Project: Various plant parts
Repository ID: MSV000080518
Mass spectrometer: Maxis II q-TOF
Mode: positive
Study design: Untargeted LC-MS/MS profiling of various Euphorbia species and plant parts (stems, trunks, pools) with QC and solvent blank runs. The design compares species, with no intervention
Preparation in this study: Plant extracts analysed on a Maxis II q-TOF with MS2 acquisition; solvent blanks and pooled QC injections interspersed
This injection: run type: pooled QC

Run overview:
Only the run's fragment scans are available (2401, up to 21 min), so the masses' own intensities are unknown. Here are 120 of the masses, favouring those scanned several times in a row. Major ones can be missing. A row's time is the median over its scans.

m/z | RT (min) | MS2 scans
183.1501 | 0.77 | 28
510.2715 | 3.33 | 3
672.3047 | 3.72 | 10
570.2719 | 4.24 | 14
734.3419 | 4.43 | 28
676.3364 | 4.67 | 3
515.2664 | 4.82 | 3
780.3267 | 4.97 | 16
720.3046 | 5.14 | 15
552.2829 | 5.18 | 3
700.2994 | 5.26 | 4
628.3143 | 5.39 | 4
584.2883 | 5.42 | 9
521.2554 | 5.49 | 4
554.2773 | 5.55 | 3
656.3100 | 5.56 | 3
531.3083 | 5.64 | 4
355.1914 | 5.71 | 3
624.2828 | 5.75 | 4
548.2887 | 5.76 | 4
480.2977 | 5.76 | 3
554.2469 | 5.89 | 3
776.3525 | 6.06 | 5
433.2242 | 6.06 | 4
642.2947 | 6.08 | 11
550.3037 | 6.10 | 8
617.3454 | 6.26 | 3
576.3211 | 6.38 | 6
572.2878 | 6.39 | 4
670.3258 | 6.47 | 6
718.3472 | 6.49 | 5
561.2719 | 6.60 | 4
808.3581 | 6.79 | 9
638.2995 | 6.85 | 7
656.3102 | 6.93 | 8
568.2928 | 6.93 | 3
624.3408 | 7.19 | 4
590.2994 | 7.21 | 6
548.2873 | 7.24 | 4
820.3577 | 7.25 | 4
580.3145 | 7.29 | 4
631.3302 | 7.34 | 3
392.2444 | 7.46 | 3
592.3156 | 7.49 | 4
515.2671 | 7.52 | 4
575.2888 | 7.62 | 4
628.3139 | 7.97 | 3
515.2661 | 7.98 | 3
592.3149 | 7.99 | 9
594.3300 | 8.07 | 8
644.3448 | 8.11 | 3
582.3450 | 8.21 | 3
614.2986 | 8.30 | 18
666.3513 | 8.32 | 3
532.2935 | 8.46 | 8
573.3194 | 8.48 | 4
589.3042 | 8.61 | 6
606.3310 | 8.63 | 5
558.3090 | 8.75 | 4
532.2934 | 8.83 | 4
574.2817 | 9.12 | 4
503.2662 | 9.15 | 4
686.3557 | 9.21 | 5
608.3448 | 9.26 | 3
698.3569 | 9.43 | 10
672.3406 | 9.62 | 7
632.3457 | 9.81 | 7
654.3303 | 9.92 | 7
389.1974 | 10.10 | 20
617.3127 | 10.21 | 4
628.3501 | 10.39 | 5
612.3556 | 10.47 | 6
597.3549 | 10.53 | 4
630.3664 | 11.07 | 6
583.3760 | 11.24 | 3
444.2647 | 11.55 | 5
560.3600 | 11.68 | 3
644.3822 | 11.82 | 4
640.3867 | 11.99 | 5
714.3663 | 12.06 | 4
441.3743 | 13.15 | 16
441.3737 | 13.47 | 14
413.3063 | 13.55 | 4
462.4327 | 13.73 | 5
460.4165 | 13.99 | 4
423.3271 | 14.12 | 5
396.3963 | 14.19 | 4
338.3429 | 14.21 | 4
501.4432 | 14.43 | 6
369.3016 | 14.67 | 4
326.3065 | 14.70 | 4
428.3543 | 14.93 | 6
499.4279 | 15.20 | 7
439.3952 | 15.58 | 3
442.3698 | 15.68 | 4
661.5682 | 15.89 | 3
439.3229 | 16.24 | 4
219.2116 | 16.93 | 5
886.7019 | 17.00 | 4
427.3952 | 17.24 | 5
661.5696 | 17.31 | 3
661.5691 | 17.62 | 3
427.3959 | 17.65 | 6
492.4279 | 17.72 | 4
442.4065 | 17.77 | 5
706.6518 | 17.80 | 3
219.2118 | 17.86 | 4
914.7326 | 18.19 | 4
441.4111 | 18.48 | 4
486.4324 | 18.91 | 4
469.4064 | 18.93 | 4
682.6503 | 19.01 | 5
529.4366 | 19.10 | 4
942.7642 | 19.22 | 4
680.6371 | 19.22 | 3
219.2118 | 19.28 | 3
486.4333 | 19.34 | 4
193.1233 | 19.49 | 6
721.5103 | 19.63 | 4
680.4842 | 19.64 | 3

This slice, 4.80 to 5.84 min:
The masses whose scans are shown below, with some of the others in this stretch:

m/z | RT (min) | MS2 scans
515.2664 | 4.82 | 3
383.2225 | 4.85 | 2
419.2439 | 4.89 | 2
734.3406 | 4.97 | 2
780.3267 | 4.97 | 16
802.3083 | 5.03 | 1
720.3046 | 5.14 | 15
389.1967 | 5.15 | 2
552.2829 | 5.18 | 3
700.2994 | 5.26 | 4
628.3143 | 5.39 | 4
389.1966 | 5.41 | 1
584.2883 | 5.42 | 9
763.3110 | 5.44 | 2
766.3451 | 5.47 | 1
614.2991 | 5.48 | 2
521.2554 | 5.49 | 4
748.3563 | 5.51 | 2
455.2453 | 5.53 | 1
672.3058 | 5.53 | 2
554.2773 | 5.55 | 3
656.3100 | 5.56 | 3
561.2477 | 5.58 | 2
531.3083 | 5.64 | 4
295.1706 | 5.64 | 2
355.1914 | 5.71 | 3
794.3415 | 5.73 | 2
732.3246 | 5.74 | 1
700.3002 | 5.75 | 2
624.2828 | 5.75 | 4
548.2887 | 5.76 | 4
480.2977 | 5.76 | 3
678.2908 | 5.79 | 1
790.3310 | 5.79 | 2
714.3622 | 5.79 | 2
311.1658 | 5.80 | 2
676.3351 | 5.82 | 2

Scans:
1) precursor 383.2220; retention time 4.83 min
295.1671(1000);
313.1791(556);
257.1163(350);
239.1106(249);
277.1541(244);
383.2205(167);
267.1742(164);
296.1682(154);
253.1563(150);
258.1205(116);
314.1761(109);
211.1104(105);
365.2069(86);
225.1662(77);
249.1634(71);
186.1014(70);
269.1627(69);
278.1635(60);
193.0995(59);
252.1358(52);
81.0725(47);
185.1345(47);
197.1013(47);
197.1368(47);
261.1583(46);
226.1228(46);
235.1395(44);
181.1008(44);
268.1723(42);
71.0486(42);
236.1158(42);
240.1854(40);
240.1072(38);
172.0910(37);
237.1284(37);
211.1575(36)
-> Best ion formula, uncertain: C24H31O4+. (p = 0.89).
Fragment ions: 71.0486: C4H7O+ | 181.1008: C14H13+ | 193.0995: C15H13+ | 211.1104: C15H15O+ | 249.1634: C19H21+ | 253.1563: C18H21O+ | 257.1163: C16H17O3+ | 267.1742: C19H23O+ | 295.1671: C20H23O2+ loss of C4H8O2 | 313.1791: C20H25O3+ loss of C4H6O | 365.2069: C24H29O3+ loss of H2O | 383.2205: precursor

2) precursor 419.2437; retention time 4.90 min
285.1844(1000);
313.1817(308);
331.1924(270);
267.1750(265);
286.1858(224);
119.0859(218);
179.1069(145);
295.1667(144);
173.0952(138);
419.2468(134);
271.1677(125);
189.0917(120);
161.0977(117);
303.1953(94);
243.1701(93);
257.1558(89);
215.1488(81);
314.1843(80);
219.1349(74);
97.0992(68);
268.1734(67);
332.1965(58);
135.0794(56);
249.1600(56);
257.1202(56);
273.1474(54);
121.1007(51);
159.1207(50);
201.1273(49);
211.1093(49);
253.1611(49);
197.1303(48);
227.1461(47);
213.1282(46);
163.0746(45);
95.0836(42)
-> Ion C24H35O6+, likely [M+H]+ of C24H34O6; structure open. This scan alone may not settle the call. (p = 0.79).
Fragment ions: 95.0836: C7H11+ | 97.0992: C7H13+ | 119.0859: C9H11+ | 121.1007: C9H13+ | 135.0794: C9H11O+ | 161.0977: C11H13O+ | 163.0746: C10H11O2+ | 173.0952: C12H13O+ | 179.1069: C11H15O2+ | 189.0917: C12H13O2+ | 197.1303: C15H17+ | 201.1273: C14H17O+ | 211.1093: C15H15O+ | 213.1282: C15H17O+ | 219.1349: C14H19O2+ | 257.1558: C17H21O2+ | 267.1750: C19H23O+ | 271.1677: C18H23O2+ | 273.1474: C17H21O3+ | 285.1844: C19H25O2+ | 303.1953: C19H27O3+ | 313.1817: C20H25O3+ | 331.1924: C20H27O4+ loss of C4H8O2 | 419.2468: precursor

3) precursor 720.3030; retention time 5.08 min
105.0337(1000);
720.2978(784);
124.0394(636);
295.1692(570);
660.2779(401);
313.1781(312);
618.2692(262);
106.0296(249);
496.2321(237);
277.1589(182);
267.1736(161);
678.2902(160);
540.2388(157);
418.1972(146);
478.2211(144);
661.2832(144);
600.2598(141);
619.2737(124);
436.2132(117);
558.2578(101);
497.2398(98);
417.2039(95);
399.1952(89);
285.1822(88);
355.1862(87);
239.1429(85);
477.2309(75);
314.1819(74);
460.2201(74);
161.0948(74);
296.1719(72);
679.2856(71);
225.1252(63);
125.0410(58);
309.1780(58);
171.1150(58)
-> Ion C39H46NO12+, likely [M+H]+ of C39H45NO12; structure open. (p = 0.84).
Fragment ions: 105.0337: C7H5O+ | 106.0296: C6H4NO+ | 124.0394: C6H6NO2+ | 161.0948: C11H13O+ | 171.1150: C13H15+ | 225.1252: C16H17O+ | 239.1429: C17H19O+ | 267.1736: C19H23O+ | 277.1589: C20H21O+ | 285.1822: C19H25O2+ | 295.1692: C20H23O2+ | 313.1781: C20H25O3+ | 355.1862: C22H27O4+ | 399.1952: C27H27O3+ | 417.2039: C27H29O4+ | 460.2201: C21H34NO10+ | 478.2211: C28H32NO6+ | 497.2398: C25H37O10+ | 540.2388: C33H34NO6+ | 600.2598: C35H38NO8+ | 618.2692: C35H40NO9+ | 660.2779: C37H42NO10+ loss of C2H4O2 | 678.2902: C37H44NO11+ loss of C2H2O | 720.2978: precursor

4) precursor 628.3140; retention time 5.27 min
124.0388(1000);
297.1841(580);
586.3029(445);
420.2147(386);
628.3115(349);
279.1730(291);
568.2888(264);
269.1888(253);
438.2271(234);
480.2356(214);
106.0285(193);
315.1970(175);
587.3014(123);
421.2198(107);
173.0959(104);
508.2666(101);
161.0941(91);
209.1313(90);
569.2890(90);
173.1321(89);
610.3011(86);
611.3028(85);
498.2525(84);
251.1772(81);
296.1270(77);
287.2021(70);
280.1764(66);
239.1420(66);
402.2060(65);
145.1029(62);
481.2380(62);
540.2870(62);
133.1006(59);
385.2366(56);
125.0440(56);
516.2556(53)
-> [M+H]+ of C34H45NO10; a weak lead is C=C1CC(OC(C)=O)C(OC(=O)c2cccnc2)C(C)(C)C=CC(C)C(=O)C2(OC(C)=O)CC(C)C(OC(=O)C(C)C)C2C1O or something close to it. (p = 0.51).
Fragment ions: 106.0285: C6H4NO+ | 124.0388: C6H6NO2+ | 133.1006: C10H13+ | 161.0941: C11H13O+ | 173.0959: C12H13O+ | 173.1321: C13H17+ | 209.1313: C16H17+ | 239.1420: C17H19O+ | 251.1772: C19H23+ | 269.1888: C19H25O+ | 279.1730: C20H23O+ | 287.2021: C19H27O2+ | 296.1270: C18H18NO3+ | 297.1841: C20H25O2+ | 315.1970: C20H27O3+ | 385.2366: C24H33O4+ | 402.2060: C26H28NO3+ | 420.2147: C26H30NO4+ | 438.2271: C26H32NO5+ | 480.2356: C28H34NO6+ | 498.2525: C28H36NO7+ | 508.2666: C30H38NO6+ | 516.2556: C28H38NO8+ | 568.2888: C32H42NO8+ loss of C2H4O2 | 586.3029: C32H44NO9+ loss of C2H2O | 610.3011: C34H44NO9+ loss of H2O | 628.3115: precursor

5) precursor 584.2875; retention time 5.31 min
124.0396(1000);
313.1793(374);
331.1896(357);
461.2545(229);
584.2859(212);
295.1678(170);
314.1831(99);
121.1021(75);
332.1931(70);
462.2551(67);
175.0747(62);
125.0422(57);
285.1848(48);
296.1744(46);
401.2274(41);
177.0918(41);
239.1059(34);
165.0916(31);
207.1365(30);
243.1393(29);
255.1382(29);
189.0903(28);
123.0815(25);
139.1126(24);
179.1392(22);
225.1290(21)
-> [M+H]+ of C32H41NO9; a weak lead is CC(=O)OC(CC1=CC(=O)OC1)C1(C)C2CCC=C(C)C2(C)C(OC(=O)c2cccnc2)C(OC(=O)C(C)C)C1(C)O or something close to it. (p = 0.51). Likely class: Prenol lipids.
Fragment ions: 121.1021: C9H13+ | 124.0396: C6H6NO2+ | 175.0747: C11H11O2+ | 177.0918: C11H13O2+ | 285.1848: C19H25O2+ | 295.1678: C20H23O2+ | 313.1793: C20H25O3+ | 331.1896: C20H27O4+ | 461.2545: C26H37O7+ | 584.2859: precursor
Structure candidates for C32H41NO9 [M+H]+, most likely first: CC(=O)OC(CC1=CC(=O)OC1)C1(C)C2CCC=C(C)C2(C)C(OC(=O)c2cccnc2)C(OC(=O)C(C)C)C1(C)O (22%) | something else (78%)

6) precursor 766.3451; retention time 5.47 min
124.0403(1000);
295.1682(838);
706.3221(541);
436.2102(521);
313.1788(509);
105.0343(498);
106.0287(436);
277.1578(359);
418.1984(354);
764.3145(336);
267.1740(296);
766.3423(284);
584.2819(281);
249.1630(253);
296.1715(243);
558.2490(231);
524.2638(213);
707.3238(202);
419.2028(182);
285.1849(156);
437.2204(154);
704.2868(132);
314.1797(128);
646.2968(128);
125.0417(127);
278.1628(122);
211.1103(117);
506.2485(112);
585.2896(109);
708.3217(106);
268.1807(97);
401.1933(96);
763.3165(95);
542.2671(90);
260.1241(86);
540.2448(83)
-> Mass differences fit C2H4O2 to 706.3221.

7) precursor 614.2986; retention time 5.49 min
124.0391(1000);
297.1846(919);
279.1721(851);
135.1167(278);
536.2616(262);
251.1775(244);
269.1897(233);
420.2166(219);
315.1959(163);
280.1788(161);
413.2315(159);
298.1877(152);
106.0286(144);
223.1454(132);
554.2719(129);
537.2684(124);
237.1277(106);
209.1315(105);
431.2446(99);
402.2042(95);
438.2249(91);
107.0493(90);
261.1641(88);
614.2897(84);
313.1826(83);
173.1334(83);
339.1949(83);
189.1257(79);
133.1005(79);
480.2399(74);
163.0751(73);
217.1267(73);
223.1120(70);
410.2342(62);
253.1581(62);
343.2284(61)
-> Best ion formula, uncertain: C33H44NO10+. Another ion of the same compound would help confirm this. (p = 0.55).
Fragment ions: 106.0286: C6H4NO+ | 107.0493: C7H7O+ | 124.0391: C6H6NO2+ | 133.1005: C10H13+ | 135.1167: C10H15+ | 163.0751: C10H11O2+ | 173.1334: C13H17+ | 189.1257: C13H17O+ | 209.1315: C16H17+ | 223.1120: C16H15O+ | 223.1454: C17H19+ | 237.1277: C17H17O+ | 251.1775: C19H23+ | 253.1581: C18H21O+ | 261.1641: C20H21+ | 269.1897: C19H25O+ | 279.1721: C20H23O+ | 297.1846: C20H25O2+ | 315.1959: C20H27O3+ | 339.1949: C22H27O3+ | 343.2284: C22H31O3+ | 402.2042: C26H28NO3+ | 413.2315: C25H33O5+ | 420.2166: C26H30NO4+ | 438.2249: C26H32NO5+ | 480.2399: C28H34NO6+ | 536.2616: C31H38NO7+ loss of C2H6O3 | 537.2684: C28H41O10+ loss of C5H3N | 554.2719: C31H40NO8+ loss of C2H4O2 | 614.2897: precursor

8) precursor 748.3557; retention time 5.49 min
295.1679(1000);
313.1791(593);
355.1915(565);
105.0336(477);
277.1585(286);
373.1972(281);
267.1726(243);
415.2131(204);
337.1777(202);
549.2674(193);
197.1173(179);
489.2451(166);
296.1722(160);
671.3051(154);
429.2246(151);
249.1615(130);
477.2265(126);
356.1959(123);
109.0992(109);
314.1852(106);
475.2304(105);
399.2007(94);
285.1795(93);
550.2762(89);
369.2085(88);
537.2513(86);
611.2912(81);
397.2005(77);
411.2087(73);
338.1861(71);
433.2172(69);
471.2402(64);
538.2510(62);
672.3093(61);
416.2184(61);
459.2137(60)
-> Ion C38H54NO14+, likely [M+NH4]+ of C38H50O14; structure open. (p = 0.89).
Fragment ions: 105.0336: C7H5O+ | 109.0992: C8H13+ | 197.1173: C11H17O3+ | 249.1615: C19H21+ | 267.1726: C19H23O+ | 277.1585: C20H21O+ | 295.1679: C20H23O2+ | 313.1791: C20H25O3+ | 337.1777: C22H25O3+ | 397.2005: C24H29O5+ | 399.2007: C20H31O8+ | 411.2087: C32H27+ | 429.2246: C25H33O6+ | 433.2172: C24H33O7+ | 475.2304: C26H35O8+ | 489.2451: C27H37O8+ | 538.2510: C23H40NO13+ | 549.2674: C29H41O10+ | 550.2762: C32H40NO7+ | 671.3051: C36H47O12+ loss of C2H7NO2

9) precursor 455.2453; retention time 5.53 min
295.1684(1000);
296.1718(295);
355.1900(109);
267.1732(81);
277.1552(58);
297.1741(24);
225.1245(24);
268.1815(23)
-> Candidate ion formulas, none certain: C28H31N4O2+, score 0.08.

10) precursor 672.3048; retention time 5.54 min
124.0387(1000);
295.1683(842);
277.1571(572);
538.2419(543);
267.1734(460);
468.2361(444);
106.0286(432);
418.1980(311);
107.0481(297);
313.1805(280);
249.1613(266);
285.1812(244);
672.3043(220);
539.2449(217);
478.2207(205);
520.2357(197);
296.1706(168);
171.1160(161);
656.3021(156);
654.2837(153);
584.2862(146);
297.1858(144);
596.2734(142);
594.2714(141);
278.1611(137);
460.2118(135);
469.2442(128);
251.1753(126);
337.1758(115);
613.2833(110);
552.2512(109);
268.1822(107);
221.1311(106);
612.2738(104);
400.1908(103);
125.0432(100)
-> Ion C35H46NO12+, likely [M+H]+ of C35H45NO12; structure open. (p = 0.89).
Fragment ions: 106.0286: C6H4NO+ | 107.0481: C7H7O+ | 124.0387: C6H6NO2+ | 171.1160: C13H15+ | 221.1311: C17H17+ | 249.1613: C19H21+ | 267.1734: C19H23O+ | 277.1571: C20H21O+ | 285.1812: C19H25O2+ | 295.1683: C20H23O2+ | 297.1858: C20H25O2+ | 313.1805: C20H25O3+ | 337.1758: C22H25O3+ | 400.1908: C26H26NO3+ | 418.1980: C26H28NO4+ | 468.2361: C27H34NO6+ | 469.2442: C24H37O9+ | 478.2207: C28H32NO6+ | 538.2419: C30H36NO8+ | 584.2862: C32H42NO9+ loss of C3H4O3 | 594.2714: C33H40NO9+ loss of C2H6O3 | 596.2734: C29H42NO12+ loss of C6H4 | 612.2738: C33H42NO10+ loss of C2H4O2 | 654.2837: C35H44NO11+ loss of H2O | 672.3043: precursor

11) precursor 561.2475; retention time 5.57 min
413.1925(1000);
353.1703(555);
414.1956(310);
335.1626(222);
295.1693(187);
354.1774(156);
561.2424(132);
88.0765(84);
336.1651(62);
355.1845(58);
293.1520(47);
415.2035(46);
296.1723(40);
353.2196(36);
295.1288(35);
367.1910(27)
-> Best ion formula, uncertain: C31H38NaO8+. (p = 0.61).
Fragment ions: 355.1845: C20H28NaO4+ | 561.2424: precursor

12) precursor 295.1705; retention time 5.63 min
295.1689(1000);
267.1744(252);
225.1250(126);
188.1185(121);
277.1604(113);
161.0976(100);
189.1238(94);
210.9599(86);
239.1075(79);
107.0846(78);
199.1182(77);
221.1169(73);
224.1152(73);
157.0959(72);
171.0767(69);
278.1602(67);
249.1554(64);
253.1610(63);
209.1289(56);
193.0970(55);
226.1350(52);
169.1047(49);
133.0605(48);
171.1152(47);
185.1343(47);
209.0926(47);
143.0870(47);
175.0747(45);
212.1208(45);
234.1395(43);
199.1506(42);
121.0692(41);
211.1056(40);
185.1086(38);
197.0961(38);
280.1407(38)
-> Best ion formula, uncertain: C20H23O2+. (p = 0.78).
Fragment ions: 107.0846: C8H11+ | 143.0870: C11H11+ | 161.0976: C11H13O+ | 171.1152: C13H15+ | 175.0747: C11H11O2+ | 185.1343: C14H17+ | 197.0961: C14H13O+ loss of C6H10O | 225.1250: C16H17O+ loss of C4H6O | 239.1075: C16H15O2+ loss of C4H8 | 253.1610: C18H21O+ loss of C2H2O | 267.1744: C19H23O+ loss of CO | 277.1604: C20H21O+ loss of H2O | 295.1689: precursor

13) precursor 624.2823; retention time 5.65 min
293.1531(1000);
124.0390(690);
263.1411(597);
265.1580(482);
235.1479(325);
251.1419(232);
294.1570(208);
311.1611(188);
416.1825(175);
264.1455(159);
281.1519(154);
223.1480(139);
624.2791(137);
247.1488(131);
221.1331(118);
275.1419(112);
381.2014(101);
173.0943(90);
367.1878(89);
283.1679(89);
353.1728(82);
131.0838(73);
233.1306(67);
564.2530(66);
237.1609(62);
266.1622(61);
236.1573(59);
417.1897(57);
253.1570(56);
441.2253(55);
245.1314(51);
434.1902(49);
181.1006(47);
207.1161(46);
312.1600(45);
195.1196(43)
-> [M+H]+ of C34H41NO10; a weak lead is C=C(C)C1C=CC(OC(=O)c2cccnc2)C23COC(C)(C(=O)C4(OC(C)=O)CC(C)C(OC(=O)CC)C4C2OC(=O)CC)C13 or something close to it. (p = 0.51).
Fragment ions: 124.0390: C6H6NO2+ | 131.0838: C10H11+ | 173.0943: C12H13O+ | 181.1006: C14H13+ | 207.1161: C16H15+ | 221.1331: C17H17+ | 223.1480: C17H19+ | 233.1306: C18H17+ | 235.1479: C18H19+ | 237.1609: C18H21+ | 245.1314: C19H17+ | 247.1488: C19H19+ | 251.1419: C18H19O+ | 253.1570: C18H21O+ | 263.1411: C19H19O+ | 265.1580: C19H21O+ | 275.1419: C20H19O+ | 281.1519: C19H21O2+ | 283.1679: C19H23O2+ | 293.1531: C20H21O2+ | 311.1611: C20H23O3+ | 312.1600: C19H22NO3+ | 353.1728: C22H25O4+ | 367.1878: C23H27O4+ | 381.2014: C24H29O4+ | 416.1825: C26H26NO4+ | 417.1897: C23H29O7+ | 564.2530: C32H38NO8+ loss of C2H4O2 | 624.2791: precursor
Structure candidates for C34H41NO10 [M+H]+, most likely first: C=C(C)C1C=CC(OC(=O)c2cccnc2)C23COC(C)(C(=O)C4(OC(C)=O)CC(C)C(OC(=O)CC)C4C2OC(=O)CC)C13 (8%) | C=C(C)C1C=CC(OC(=O)c2ccccn2)C23COC(C)(C(=O)C4(OC(C)=O)CC(C)C(OC(=O)CC)C4C2OC(=O)CC)C13 (6%) | something else (86%)

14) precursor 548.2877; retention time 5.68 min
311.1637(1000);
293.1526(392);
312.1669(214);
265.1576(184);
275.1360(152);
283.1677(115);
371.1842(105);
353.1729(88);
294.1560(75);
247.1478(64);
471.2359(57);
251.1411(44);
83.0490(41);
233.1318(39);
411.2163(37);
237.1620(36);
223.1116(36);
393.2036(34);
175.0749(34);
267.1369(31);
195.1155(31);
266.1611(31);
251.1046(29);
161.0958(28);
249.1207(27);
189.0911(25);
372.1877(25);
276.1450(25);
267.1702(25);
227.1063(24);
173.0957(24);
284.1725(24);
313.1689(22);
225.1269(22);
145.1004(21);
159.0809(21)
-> Ion C29H42NO9+, likely [M+NH4]+ of C29H38O9; structure open. This scan alone may not settle the call. (p = 0.93).
Fragment ions: 83.0490: C5H7O+ | 247.1478: C19H19+ | 251.1411: C18H19O+ | 265.1576: C19H21O+ | 283.1677: C19H23O2+ | 293.1526: C20H21O2+ | 311.1637: C20H23O3+ | 353.1729: C22H25O4+ | 371.1842: C22H27O5+ | 471.2359: C27H35O7+ loss of C2H7NO2
Structure candidates for C29H38O9 [M+NH4]+, most likely first: CC=C(C)C(=O)OC1C(OC(C)=O)C(C)=CC23OC2(CC(C)C3=O)C(=O)C(C)C(OC(C)=O)C2C1C2(C)C (24%) | something else (76%)

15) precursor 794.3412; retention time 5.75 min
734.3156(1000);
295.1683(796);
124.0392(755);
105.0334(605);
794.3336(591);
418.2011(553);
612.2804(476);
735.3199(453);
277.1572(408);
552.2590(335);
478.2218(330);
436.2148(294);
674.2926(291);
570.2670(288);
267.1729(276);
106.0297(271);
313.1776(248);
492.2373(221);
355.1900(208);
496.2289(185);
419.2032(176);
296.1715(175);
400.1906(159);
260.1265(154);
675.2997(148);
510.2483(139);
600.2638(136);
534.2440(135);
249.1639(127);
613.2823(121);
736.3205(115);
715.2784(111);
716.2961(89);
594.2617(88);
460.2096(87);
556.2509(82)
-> Best ion formula, uncertain: C42H52NO14+. (p = 0.67).
Fragment ions: 105.0334: C7H5O+ | 106.0297: C6H4NO+ | 124.0392: C6H6NO2+ | 249.1639: C19H21+ | 260.1265: C15H18NO3+ | 267.1729: C19H23O+ | 277.1572: C20H21O+ | 295.1683: C20H23O2+ | 313.1776: C20H25O3+ | 355.1900: C22H27O4+ | 400.1906: C26H26NO3+ | 418.2011: C26H28NO4+ | 460.2096: C28H30NO5+ | 496.2289: C28H34NO7+ | 534.2440: C31H36NO7+ | 556.2509: C30H38NO9+ | 570.2670: C31H40NO9+ | 674.2926: C38H44NO10+ | 675.2997: C35H47O13+ | 715.2784: C40H43O12+ | 716.2961: C36H46NO14+ loss of C6H6 | 734.3156: C40H48NO12+ loss of C2H4O2 | 794.3336: precursor

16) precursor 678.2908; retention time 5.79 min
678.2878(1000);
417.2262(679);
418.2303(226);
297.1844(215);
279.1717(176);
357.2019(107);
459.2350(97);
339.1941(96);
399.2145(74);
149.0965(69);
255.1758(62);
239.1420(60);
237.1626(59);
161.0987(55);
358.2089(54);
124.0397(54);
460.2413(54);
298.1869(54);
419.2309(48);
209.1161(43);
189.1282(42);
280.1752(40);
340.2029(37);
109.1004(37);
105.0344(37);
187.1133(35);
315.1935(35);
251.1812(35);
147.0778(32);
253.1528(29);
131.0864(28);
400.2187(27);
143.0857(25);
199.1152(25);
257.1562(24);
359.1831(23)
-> Best ion formula, uncertain: C35H45NNaO11+. Another ion of the same compound would help confirm this. (p = 0.81).
Fragment ions: 105.0344: C7H5O+ | 124.0397: C6H6NO2+ | 131.0864: C10H11+ | 147.0778: C8H12NaO+ | 149.0965: C10H13O+ | 187.1133: C13H15O+ | 189.1282: C13H17O+ | 251.1812: C19H23+ | 255.1758: C18H23O+ | 358.2089: C14H32NO9+ | 460.2413: C27H35NNaO4+ | 678.2878: precursor

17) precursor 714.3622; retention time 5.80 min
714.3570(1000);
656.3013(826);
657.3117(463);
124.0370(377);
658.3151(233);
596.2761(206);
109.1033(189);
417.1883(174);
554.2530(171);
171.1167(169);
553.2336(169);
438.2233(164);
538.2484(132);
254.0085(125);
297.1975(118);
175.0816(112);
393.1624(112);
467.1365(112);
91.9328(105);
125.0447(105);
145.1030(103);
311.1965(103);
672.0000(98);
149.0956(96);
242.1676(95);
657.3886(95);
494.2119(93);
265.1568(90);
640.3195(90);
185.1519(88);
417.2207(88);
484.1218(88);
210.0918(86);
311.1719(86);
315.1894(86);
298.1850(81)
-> Candidate ion formulas, none certain: C35H57NO12P+, score 0.12.

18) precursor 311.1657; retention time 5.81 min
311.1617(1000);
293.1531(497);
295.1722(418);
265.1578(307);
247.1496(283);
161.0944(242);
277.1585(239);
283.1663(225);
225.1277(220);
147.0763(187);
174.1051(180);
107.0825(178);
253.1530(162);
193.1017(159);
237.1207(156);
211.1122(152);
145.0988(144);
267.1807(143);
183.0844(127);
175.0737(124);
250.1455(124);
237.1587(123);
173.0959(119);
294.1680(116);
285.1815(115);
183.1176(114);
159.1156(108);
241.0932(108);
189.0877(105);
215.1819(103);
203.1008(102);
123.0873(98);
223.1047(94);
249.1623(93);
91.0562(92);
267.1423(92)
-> Best ion formula, uncertain: C20H23O3+. Possibly formed in the source.

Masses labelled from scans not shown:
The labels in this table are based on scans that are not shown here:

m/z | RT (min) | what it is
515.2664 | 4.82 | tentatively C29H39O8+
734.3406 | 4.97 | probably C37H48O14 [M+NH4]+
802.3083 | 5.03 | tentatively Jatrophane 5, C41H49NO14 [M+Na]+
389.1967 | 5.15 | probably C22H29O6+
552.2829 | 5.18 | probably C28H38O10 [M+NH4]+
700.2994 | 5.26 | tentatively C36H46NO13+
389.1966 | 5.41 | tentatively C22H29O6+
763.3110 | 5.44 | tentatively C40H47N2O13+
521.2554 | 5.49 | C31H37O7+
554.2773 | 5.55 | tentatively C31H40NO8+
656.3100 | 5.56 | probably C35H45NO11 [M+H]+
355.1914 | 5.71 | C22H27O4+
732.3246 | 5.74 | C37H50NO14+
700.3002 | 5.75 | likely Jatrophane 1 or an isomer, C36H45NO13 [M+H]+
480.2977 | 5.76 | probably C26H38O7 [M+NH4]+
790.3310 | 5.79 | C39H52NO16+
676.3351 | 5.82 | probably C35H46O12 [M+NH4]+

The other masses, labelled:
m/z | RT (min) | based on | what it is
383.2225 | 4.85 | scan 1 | tentatively C24H31O4+
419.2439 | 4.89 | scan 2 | probably C24H34O6 [M+H]+
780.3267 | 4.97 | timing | probably [M+H]+ of the molecule that gives 802.3083 (tentatively Jatrophane 5)
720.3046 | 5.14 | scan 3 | probably C39H45NO12 [M+H]+
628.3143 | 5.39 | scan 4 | tentatively C=C1CC(OC(C)=O)C(OC(=O)c2cccnc2)C(C)(C)C=CC(C)C(=O)C2(OC(C)=O)CC(C)C(OC(=O)C(C)C)C2C1O or an isomer, C34H45NO10 [M+H]+
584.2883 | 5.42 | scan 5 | tentatively CC(=O)OC(CC1=CC(=O)OC1)C1(C)C2CCC=C(C)C2(C)C(OC(=O)c2cccnc2)C(OC(=O)C(C)C)C1(C)O or an isomer, C32H41NO9 [M+H]+
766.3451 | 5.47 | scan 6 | unassigned
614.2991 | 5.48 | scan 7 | tentatively C33H44NO10+
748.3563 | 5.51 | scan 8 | probably C38H50O14 [M+NH4]+
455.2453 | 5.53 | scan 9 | unassigned
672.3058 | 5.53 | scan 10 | probably C35H45NO12 [M+H]+
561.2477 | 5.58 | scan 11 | tentatively C31H38NaO8+
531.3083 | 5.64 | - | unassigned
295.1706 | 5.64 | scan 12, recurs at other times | tentatively C20H23O2+ (perhaps background, or a peak's tail)
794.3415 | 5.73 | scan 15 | tentatively C42H52NO14+
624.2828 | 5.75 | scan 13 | tentatively C=C(C)C1C=CC(OC(=O)c2cccnc2)C23COC(C)(C(=O)C4(OC(C)=O)CC(C)C(OC(=O)CC)C4C2OC(=O)CC)C13 or an isomer, C34H41NO10 [M+H]+
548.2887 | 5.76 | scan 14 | probably C29H38O9 [M+NH4]+
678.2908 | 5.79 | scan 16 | tentatively C35H45NNaO11+
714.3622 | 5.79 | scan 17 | unassigned
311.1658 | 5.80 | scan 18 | tentatively C20H23O3+

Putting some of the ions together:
- At 5.03 min, 2 masses probably come from one molecule, tentatively Jatrophane 5 (C41H49NO14): 802.3083 [M+Na]+ and 780.3267 [M+H]+.